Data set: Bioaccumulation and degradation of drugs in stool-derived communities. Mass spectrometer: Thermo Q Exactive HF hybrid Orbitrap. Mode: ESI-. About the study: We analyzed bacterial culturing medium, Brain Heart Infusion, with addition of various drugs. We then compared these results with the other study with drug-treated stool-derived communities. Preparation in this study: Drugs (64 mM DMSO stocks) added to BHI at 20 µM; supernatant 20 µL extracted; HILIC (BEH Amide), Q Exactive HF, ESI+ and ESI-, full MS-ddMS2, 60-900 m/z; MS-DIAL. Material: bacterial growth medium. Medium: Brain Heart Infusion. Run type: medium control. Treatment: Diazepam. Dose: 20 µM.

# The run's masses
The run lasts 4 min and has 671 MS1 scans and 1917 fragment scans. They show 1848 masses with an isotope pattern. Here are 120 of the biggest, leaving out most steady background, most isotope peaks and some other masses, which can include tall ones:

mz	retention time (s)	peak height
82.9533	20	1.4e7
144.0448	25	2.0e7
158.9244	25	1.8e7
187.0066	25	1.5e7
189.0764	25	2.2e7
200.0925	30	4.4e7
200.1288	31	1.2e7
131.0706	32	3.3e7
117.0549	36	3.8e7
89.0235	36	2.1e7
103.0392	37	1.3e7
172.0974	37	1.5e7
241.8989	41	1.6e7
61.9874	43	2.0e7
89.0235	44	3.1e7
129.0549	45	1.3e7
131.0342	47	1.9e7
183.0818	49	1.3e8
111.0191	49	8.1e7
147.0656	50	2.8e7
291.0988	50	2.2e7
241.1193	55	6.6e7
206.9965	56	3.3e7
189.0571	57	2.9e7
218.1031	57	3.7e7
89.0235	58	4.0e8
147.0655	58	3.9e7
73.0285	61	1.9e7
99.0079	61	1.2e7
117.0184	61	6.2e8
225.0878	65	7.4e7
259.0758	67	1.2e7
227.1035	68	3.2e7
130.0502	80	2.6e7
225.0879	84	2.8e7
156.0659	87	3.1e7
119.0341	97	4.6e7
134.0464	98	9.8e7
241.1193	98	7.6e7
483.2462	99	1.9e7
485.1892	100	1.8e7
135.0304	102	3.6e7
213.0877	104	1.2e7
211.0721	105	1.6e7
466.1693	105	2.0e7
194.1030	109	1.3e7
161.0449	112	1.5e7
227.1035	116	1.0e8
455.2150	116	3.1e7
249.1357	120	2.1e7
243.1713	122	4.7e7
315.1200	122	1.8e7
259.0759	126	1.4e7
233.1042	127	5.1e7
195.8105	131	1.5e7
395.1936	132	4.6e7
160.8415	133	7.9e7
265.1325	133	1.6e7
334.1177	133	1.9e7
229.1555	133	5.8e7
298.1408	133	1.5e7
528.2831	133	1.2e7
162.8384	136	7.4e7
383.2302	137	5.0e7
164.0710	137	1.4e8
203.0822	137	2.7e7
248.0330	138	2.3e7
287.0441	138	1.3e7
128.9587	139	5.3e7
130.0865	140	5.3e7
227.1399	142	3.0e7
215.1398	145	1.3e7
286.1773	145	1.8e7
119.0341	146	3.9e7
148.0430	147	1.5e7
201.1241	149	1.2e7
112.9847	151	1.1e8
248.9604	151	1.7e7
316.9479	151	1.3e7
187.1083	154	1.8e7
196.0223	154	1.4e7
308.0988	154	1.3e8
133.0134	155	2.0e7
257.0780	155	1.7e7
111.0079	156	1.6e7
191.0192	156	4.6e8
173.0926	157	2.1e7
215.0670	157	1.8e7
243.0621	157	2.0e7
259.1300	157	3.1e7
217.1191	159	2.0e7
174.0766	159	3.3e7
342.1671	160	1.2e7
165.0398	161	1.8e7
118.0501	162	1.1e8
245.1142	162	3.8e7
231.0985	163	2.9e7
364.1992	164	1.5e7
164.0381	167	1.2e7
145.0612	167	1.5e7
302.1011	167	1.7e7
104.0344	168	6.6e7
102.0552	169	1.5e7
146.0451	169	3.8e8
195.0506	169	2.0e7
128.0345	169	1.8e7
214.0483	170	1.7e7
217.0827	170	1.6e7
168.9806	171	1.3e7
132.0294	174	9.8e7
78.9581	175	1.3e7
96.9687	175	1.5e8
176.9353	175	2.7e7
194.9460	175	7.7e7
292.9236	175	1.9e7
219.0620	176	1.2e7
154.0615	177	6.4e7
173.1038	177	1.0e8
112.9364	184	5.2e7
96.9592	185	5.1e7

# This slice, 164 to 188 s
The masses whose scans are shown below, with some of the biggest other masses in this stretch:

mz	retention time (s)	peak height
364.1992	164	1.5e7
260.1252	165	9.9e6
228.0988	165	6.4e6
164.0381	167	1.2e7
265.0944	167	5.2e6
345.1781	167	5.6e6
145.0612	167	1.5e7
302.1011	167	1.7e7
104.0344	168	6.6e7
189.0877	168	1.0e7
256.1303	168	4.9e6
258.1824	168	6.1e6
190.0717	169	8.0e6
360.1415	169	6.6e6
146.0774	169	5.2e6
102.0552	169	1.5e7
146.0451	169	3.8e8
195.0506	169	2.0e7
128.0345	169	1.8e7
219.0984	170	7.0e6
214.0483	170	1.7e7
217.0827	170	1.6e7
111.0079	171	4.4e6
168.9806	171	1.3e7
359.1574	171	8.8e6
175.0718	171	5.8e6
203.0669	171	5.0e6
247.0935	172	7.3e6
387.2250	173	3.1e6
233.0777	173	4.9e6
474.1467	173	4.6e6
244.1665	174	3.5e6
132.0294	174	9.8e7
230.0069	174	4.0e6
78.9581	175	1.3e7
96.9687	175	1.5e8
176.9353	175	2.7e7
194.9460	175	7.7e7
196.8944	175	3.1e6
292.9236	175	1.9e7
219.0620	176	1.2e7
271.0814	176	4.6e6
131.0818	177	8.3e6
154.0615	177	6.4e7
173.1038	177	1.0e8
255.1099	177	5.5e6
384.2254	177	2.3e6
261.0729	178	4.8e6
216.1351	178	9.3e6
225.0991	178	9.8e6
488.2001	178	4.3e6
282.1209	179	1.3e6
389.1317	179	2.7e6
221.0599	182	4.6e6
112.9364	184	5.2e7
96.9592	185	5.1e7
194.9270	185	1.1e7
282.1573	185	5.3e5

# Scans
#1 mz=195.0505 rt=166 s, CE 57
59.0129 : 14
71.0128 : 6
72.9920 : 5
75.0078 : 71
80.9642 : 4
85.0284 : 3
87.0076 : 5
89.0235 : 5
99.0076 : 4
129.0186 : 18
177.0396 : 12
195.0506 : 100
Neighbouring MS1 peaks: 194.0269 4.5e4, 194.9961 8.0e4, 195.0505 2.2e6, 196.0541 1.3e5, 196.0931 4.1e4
C6H12O7, [M-H]-: Gluconic acid or an isomer (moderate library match). O=C(O)C(O)C(O)C(O)C(O)CO Stereochemistry is not determined. Class: Organooxygen compounds.
Peaks: 59.0129 C2H3O2-; 71.0128 C3H3O2-; 72.9920 C2HO3-; 75.0078 C2H3O3-; 85.0284 C4H5O2-; 87.0076 C3H3O3-; 89.0235 C3H5O3-; 99.0076 C4H3O3-; 129.0186 C5H5O4-; 177.0396 C6H9O6- loss of H2O; 195.0506 precursor

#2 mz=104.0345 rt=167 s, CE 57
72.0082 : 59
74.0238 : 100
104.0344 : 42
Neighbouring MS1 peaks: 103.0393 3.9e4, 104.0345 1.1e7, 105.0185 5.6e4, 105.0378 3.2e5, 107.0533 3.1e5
Ion formula probably C3H6NO3-.
Peaks: 72.0082 C2H2NO2- loss of CH4O; 74.0238 C2H4NO2- loss of CH2O; 104.0344 precursor

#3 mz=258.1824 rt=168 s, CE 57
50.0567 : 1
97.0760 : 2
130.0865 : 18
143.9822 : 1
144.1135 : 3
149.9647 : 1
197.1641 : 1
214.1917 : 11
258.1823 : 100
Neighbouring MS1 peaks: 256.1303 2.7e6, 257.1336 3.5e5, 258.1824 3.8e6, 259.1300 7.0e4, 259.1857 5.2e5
[M-H]- of C12H25N3O3; probably H-Lys-Leu-OH, CC(C)CC(NC(=O)C(N)CCCCN)C(=O)O or a near isomer. Likely class: Carboxylic acids and derivatives.
Peaks: 97.0760 C5H9N2-; 130.0865 C6H12NO2-; 144.1135 C6H14N3O-; 197.1641 C11H21N2O- loss of CH3NO2; 214.1917 C11H24N3O- loss of CO2; 258.1823 precursor
Ranked candidates for C12H25N3O3 [M-H]-: H-Lys-Leu-OH, CC(C)CC(NC(=O)C(N)CCCCN)C(=O)O, p=0.38; Lysyl-Isoleucine, CCC(C)C(NC(=O)C(N)CCCCN)C(=O)O, p=0.14; other, p=0.48

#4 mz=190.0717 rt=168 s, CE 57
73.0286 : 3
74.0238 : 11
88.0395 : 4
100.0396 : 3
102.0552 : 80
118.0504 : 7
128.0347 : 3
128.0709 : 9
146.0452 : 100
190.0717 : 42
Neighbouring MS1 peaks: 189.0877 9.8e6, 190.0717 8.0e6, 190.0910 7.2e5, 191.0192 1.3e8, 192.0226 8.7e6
[M-H]- of C7H13NO5; best candidate, uncertain: N-lactoylthreonine, CC(O)C(=O)NC(C(=O)O)C(C)O. Likely class: Carboxylic acids and derivatives.
Peaks: 74.0238 C2H4NO2-; 88.0395 C3H6NO2-; 102.0552 C4H8NO2- loss of C3H4O3; 118.0504 C4H8NO3- loss of C3H4O2; 128.0709 C6H10NO2- loss of CH2O3; 146.0452 C5H8NO4- loss of C2H4O; 190.0717 precursor
Ranked candidates for C7H13NO5 [M-H]-: N-lactoylthreonine, CC(O)C(=O)NC(C(=O)O)C(C)O, p=0.65; other, p=0.35

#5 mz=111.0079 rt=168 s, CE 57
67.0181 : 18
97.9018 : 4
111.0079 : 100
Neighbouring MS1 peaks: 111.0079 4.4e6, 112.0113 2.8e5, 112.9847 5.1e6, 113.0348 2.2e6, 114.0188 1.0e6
Ion C5H3O3-, likely [M-H]- of C5H4O3; structure open. A better scan would help confirm this.
Peaks: 67.0181 C4H3O- loss of CO2; 111.0079 precursor
Ranked candidates for C5H4O3 [M-H]-: 3-Furoic acid, O=C(O)c1ccoc1, p=0.32; 2-Furoic acid, O=C(O)c1ccco1, p=0.06; 4-hydroxy-5-methylidenefuran-2-one, C=C1OC(=O)C=C1O, p=0.04; other, p=0.58

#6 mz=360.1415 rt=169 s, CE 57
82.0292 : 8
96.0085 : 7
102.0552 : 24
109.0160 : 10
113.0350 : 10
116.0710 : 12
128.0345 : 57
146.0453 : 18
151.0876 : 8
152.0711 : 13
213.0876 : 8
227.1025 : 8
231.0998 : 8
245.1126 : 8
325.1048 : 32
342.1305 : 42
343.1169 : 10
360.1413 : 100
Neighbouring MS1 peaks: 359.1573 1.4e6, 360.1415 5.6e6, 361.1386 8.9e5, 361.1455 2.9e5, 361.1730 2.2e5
Tentatively Asp-Val-Glu, CC(C)C(NC(=O)C(N)CC(=O)O)C(=O)NC(CCC(=O)O)C(=O)O or a related isomer (C14H23N3O8, [M-H]-). Likely class: Polypeptides.
Peaks: 82.0292 C4H4NO-; 96.0085 C4H2NO2-; 102.0552 C4H8NO2-; 113.0350 C4H5N2O2-; 116.0710 C5H10NO2-; 128.0345 C5H6NO3-; 146.0453 C5H8NO4-; 151.0876 C8H11N2O-; 152.0711 C8H10NO2-; 213.0876 C9H13N2O4-; 227.1025 C10H15N2O4-; 245.1126 C10H17N2O5-; 342.1305 C14H20N3O7- loss of H2O; 360.1413 precursor

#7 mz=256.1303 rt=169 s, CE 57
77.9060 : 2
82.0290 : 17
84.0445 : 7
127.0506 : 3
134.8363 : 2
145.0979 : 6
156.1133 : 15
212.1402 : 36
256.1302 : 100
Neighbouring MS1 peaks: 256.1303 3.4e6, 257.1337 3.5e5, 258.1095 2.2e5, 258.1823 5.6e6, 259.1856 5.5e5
[M-H]- of C11H19N3O4; probably PyroGlu-Lys, NCCCCC(NC(=O)C1CCC(=O)N1)C(=O)O or a near isomer. Likely class: Carboxylic acids and derivatives.
Peaks: 82.0290 C4H4NO-; 84.0445 C4H6NO-; 127.0506 C5H7N2O2-; 145.0979 C6H13N2O2-; 156.1133 C7H14N3O-; 212.1402 C10H18N3O2- loss of CO2; 256.1302 precursor

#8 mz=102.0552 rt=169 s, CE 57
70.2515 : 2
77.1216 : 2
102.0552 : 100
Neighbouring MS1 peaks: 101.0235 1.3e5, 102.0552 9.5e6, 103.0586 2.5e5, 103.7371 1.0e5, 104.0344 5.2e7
Comes out with scan 4, which has this ion among its fragments, so it may be a piece formed before the scan. Going by this scan only: Ion formula probably C4H8NO2-. Possibly formed in the source.

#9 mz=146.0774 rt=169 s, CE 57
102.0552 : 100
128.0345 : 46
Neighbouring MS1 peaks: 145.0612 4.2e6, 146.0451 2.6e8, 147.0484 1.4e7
No formula scored well. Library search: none. The spectrum may be mixed.

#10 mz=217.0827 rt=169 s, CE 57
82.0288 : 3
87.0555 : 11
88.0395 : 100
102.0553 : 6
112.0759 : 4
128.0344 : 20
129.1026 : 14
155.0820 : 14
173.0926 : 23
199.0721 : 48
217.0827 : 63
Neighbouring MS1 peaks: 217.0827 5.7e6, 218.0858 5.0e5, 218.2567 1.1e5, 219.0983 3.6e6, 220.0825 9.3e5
[M-H]- of C8H14N2O5; probably Alanine glutamate, CC(N)C(=O)NC(CCC(=O)O)C(=O)O or a near isomer. Likely class: Carboxylic acids and derivatives.
Peaks: 87.0555 C3H7N2O-; 88.0395 C3H6NO2-; 102.0553 C4H8NO2-; 112.0759 C6H10NO-; 128.0344 C5H6NO3- loss of C3H7NO2; 129.1026 C6H13N2O- loss of C2O4; 155.0820 C7H11N2O2- loss of CH2O3; 173.0926 C7H13N2O3- loss of CO2; 199.0721 C8H11N2O4- loss of H2O; 217.0827 precursor

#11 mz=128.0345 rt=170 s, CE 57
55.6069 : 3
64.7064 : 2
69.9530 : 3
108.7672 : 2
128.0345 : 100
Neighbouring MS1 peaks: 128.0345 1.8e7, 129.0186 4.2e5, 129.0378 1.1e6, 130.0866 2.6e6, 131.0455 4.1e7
Appears at about the same time as scan 10, which has this ion among its fragments, so it may be a piece formed before the scan. Going by this scan only: Ion formula C5H6NO3-; adduct and structure open. This ion alone may not settle the call.

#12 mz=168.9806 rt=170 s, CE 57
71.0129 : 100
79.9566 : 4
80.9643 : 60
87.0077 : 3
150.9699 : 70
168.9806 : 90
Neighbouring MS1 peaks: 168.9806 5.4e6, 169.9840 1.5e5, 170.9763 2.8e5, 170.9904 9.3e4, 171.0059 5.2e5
[M-H]- of C3H6O6S, probably 3-sulfolactic acid, O=C(O)C(O)CS(=O)(=O)O.
Peaks: 71.0129 C3H3O2- loss of H2O4S; 80.9643 HO3S- loss of C3H4O3; 150.9699 C3H3O5S- loss of H2O; 168.9806 precursor
Ranked candidates for C3H6O6S [M-H]-: 3-sulfolactic acid, O=C(O)C(O)CS(=O)(=O)O, p=0.77; other, p=0.23

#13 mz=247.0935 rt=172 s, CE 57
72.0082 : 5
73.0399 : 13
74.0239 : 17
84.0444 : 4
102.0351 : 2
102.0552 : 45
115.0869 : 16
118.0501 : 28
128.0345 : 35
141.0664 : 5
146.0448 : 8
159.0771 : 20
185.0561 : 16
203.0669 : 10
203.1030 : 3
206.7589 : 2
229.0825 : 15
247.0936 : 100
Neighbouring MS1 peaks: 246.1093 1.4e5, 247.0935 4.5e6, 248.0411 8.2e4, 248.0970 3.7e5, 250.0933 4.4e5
Tentatively Thr-Glu, CC(O)C(N)C(=O)NC(CCC(=O)O)C(=O)O or a related isomer (C9H16N2O6, [M-H]-). Likely class: Carboxylic acids and derivatives.
Peaks: 72.0082 C2H2NO2-; 73.0399 C2H5N2O-; 74.0239 C2H4NO2-; 84.0444 C4H6NO-; 102.0552 C4H8NO2-; 115.0869 C5H11N2O-; 118.0501 C4H8NO3-; 128.0345 C5H6NO3-; 141.0664 C6H9N2O2-; 146.0448 C5H8NO4-; 159.0771 C6H11N2O3- loss of C3H4O3; 185.0561 C7H9N2O4- loss of C2H6O2; 203.0669 C7H11N2O5- loss of C2H4O; 203.1030 C8H15N2O4- loss of CO2; 229.0825 C9H13N2O5- loss of H2O; 247.0936 precursor

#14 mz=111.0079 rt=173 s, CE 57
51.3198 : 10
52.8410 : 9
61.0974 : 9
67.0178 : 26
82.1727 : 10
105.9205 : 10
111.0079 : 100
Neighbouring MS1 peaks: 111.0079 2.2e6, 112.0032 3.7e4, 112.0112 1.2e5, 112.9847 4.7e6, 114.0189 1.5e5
Ion formula C5H3O3-; adduct and structure open. A better scan would help confirm this.

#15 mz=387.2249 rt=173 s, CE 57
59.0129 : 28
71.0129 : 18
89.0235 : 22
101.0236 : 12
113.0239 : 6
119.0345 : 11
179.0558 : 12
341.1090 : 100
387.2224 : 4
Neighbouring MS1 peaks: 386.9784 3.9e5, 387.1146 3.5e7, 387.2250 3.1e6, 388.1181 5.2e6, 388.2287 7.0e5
Likely magnesium adduct ion: MgC15H38NO6Cl-. The spectrum may be mixed.

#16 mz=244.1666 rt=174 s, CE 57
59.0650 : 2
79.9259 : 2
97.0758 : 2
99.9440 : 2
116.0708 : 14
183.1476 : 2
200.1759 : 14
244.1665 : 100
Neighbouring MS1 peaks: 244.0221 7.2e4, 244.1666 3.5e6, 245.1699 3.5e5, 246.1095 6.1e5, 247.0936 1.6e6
Tentatively Lysylvaline, CC(C)C(NC(=O)C(N)CCCCN)C(=O)O or a related isomer (C11H23N3O3, [M-H]-). Likely class: Carboxylic acids and derivatives.
Peaks: 97.0758 C5H9N2-; 116.0708 C5H10NO2-; 183.1476 C10H19N2O- loss of CH3NO2; 200.1759 C10H22N3O- loss of CO2; 244.1665 precursor

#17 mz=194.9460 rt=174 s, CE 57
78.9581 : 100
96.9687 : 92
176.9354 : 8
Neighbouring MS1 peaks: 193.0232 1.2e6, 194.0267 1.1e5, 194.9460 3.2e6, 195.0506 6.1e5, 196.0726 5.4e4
Reads as inorganic or metal-containing ion.

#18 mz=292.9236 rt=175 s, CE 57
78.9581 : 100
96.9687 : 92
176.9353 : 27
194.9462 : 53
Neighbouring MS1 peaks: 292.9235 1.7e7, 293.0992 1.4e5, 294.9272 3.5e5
Reads as inorganic or metal-containing ion.

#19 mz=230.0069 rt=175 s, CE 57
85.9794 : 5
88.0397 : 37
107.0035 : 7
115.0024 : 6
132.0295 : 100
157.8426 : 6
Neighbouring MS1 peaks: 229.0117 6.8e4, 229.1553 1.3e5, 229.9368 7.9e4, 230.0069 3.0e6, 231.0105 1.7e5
Ion C4H9NO8P-, likely [M-H]- of C4H10NO8P; structure open. Likely class: Carboxylic acids and derivatives.
Peaks: 88.0397 C3H6NO2-; 115.0024 C4H3O4-; 132.0295 C4H6NO4- loss of H3PO4
Ranked candidates for C4H10NO8P [M-H]-: 2-amino-3,4-dihydroxy-4-phosphonooxybutanoic acid, NC(C(=O)O)C(O)C(O)OP(=O)(O)O, p=0.28; NC(CC(O)(O)OP(=O)(O)O)C(=O)O (in silico), p=0.08; other, p=0.64

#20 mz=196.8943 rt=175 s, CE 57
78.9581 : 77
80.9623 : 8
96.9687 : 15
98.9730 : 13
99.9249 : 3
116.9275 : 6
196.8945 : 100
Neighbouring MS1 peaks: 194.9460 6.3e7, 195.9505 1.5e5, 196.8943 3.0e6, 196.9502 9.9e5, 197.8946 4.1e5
Reads as inorganic or metal-containing ion.

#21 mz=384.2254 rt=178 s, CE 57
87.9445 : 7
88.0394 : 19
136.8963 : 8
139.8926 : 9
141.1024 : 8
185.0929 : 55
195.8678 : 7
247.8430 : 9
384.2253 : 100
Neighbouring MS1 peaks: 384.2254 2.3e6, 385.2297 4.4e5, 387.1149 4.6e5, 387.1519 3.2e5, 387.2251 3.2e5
Ion C17H30N5O5-, likely [M-H]- of C17H31N5O5; structure open. Likely class: Polypeptides.
Peaks: 88.0394 C3H6NO2-; 141.1024 C7H13N2O-; 185.0929 C8H13N2O3-; 384.2253 precursor
Ranked candidates for C17H31N5O5 [M-H]-: CC(NC(=O)C1CCCN1C(=O)C(C)NC(=O)C(N)CCCCN)C(=O)O (in silico), p=0.11; CC(N)C(=O)NC(CCCCN)C(=O)N1CCCC1C(=O)NC(C)C(=O)O (in silico), p=0.04; other, p=0.85

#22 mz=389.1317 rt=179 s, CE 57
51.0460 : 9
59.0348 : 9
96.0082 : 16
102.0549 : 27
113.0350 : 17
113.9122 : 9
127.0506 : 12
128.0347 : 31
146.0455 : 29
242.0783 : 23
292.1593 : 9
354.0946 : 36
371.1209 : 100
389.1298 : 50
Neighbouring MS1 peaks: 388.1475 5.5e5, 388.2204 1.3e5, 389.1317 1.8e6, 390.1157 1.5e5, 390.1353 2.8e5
Ion formula C14H21N4O9-; adduct and structure open. Likely class: Polypeptides.
Peaks: 96.0082 C4H2NO2-; 102.0549 C4H8NO2-; 113.0350 C4H5N2O2-; 127.0506 C5H7N2O2-; 128.0347 C5H6NO3-; 146.0455 C5H8NO4-; 371.1209 C14H19N4O8- loss of H2O; 389.1298 precursor

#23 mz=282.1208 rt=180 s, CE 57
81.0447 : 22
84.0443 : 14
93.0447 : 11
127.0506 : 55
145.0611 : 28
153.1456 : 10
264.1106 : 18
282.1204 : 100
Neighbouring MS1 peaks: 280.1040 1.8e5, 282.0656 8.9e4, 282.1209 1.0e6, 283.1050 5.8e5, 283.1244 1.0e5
Ion C11H16N5O4-, likely [M-H]- of C11H17N5O4; structure open. Likely class: Carboxylic acids and derivatives.
Peaks: 81.0447 C4H5N2-; 84.0443 C4H6NO-; 93.0447 C5H5N2-; 127.0506 C5H7N2O2-; 145.0611 C5H9N2O3-; 282.1204 precursor
Ranked candidates for C11H17N5O4 [M-H]-: Histidylglutamine, NC(=O)CCC(NC(=O)C(N)Cc1c[nH]cn1)C(=O)O, p=0.48; other, p=0.52

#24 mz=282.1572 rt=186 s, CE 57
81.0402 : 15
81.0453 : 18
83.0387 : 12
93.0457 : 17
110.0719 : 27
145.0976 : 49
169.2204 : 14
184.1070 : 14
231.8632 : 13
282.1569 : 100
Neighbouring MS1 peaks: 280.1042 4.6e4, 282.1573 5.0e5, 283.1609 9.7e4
Ion C12H20N5O3-, likely [M-H]- of C12H21N5O3; structure open. Likely class: Carboxylic acids and derivatives.
Peaks: 81.0453 C4H5N2-; 93.0457 C5H5N2-; 110.0719 C5H8N3-; 145.0976 C6H13N2O2-; 184.1070 C8H14N3O2- loss of C4H6N2O; 282.1569 precursor
Ranked candidates for C12H21N5O3 [M-H]-: Histidinyl-Lysine, NCCCCC(NC(=O)C(N)Cc1c[nH]cn1)C(=O)O, p=0.18; lysylhistidine, NCCCCC(N)C(=O)NC(Cc1cnc[nH]1)C(=O)O, p=0.07; NC(CCCCNC(=O)C(N)Cc1cnc[nH]1)C(=O)O (in silico), p=0.04; other, p=0.71

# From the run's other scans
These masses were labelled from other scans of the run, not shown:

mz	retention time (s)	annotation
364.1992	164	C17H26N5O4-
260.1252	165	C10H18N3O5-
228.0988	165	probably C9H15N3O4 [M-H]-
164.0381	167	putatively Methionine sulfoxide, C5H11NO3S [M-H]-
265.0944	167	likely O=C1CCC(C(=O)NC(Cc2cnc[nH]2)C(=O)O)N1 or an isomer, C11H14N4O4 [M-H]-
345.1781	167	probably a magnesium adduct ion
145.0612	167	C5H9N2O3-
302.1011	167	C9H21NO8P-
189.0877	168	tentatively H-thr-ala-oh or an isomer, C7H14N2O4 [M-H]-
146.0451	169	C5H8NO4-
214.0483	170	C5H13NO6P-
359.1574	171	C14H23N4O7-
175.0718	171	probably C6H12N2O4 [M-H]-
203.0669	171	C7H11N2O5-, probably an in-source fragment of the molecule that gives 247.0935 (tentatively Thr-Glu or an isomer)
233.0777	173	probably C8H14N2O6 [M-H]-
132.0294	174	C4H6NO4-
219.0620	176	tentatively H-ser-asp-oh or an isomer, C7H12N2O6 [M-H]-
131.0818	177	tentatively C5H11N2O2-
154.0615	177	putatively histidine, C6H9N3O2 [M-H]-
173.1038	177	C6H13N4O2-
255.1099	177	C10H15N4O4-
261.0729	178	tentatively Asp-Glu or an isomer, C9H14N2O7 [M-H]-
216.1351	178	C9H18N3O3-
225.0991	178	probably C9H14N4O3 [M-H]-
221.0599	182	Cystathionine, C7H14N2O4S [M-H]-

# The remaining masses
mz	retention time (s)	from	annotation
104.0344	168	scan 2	tentatively C3H6NO3-
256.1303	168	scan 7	likely PyroGlu-Lys or an isomer, C11H19N3O4 [M-H]-
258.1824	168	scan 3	likely H-Lys-Leu-OH or an isomer, C12H25N3O3 [M-H]-
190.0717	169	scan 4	tentatively N-lactoylthreonine, C7H13NO5 [M-H]-
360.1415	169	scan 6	tentatively Asp-Val-Glu or an isomer, C14H23N3O8 [M-H]-
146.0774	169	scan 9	unassigned
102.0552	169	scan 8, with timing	C4H8NO2-, probably an in-source fragment of the molecule that gives 190.0717 (tentatively N-lactoylthreonine)
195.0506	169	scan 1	tentatively Gluconic acid or an isomer, C6H12O7 [M-H]-
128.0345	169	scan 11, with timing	C5H6NO3-, probably an in-source fragment of the molecule that gives 217.0827 (likely Alanine glutamate or an isomer)
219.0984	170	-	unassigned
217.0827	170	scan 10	likely Alanine glutamate or an isomer, C8H14N2O5 [M-H]-
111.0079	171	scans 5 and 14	probably C5H4O3 [M-H]-
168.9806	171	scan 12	likely 3-sulfolactic acid, C3H6O6S [M-H]-
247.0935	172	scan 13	tentatively Thr-Glu or an isomer, C9H16N2O6 [M-H]-
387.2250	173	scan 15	probably a magnesium adduct ion
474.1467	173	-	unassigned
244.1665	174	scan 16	tentatively Lysylvaline or an isomer, C11H23N3O3 [M-H]-
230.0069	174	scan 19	probably C4H10NO8P [M-H]-
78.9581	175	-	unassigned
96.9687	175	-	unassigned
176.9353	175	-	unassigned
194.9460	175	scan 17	probably an inorganic or metal-containing ion
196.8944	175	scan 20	probably an inorganic or metal-containing ion
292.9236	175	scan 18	probably an inorganic or metal-containing ion
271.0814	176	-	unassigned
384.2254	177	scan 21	probably C17H31N5O5 [M-H]-
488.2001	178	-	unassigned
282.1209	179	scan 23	probably C11H17N5O4 [M-H]-
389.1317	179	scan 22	C14H21N4O9-
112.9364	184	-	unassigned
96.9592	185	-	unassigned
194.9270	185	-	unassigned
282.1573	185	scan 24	probably C12H21N5O3 [M-H]-

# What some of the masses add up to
- At 169 s, 2 masses probably come from one molecule, tentatively N-lactoylthreonine (C7H13NO5): 190.0717 [M-H]- and 102.0552 fragment.
- At 170 s, 2 masses probably come from one molecule, likely Alanine glutamate or an isomer (C8H14N2O5): 217.0827 [M-H]- and 128.0345 fragment.
- At 172 s, 2 masses probably come from one molecule, tentatively Thr-Glu or an isomer (C9H16N2O6): 247.0935 [M-H]- and 203.0669 fragment.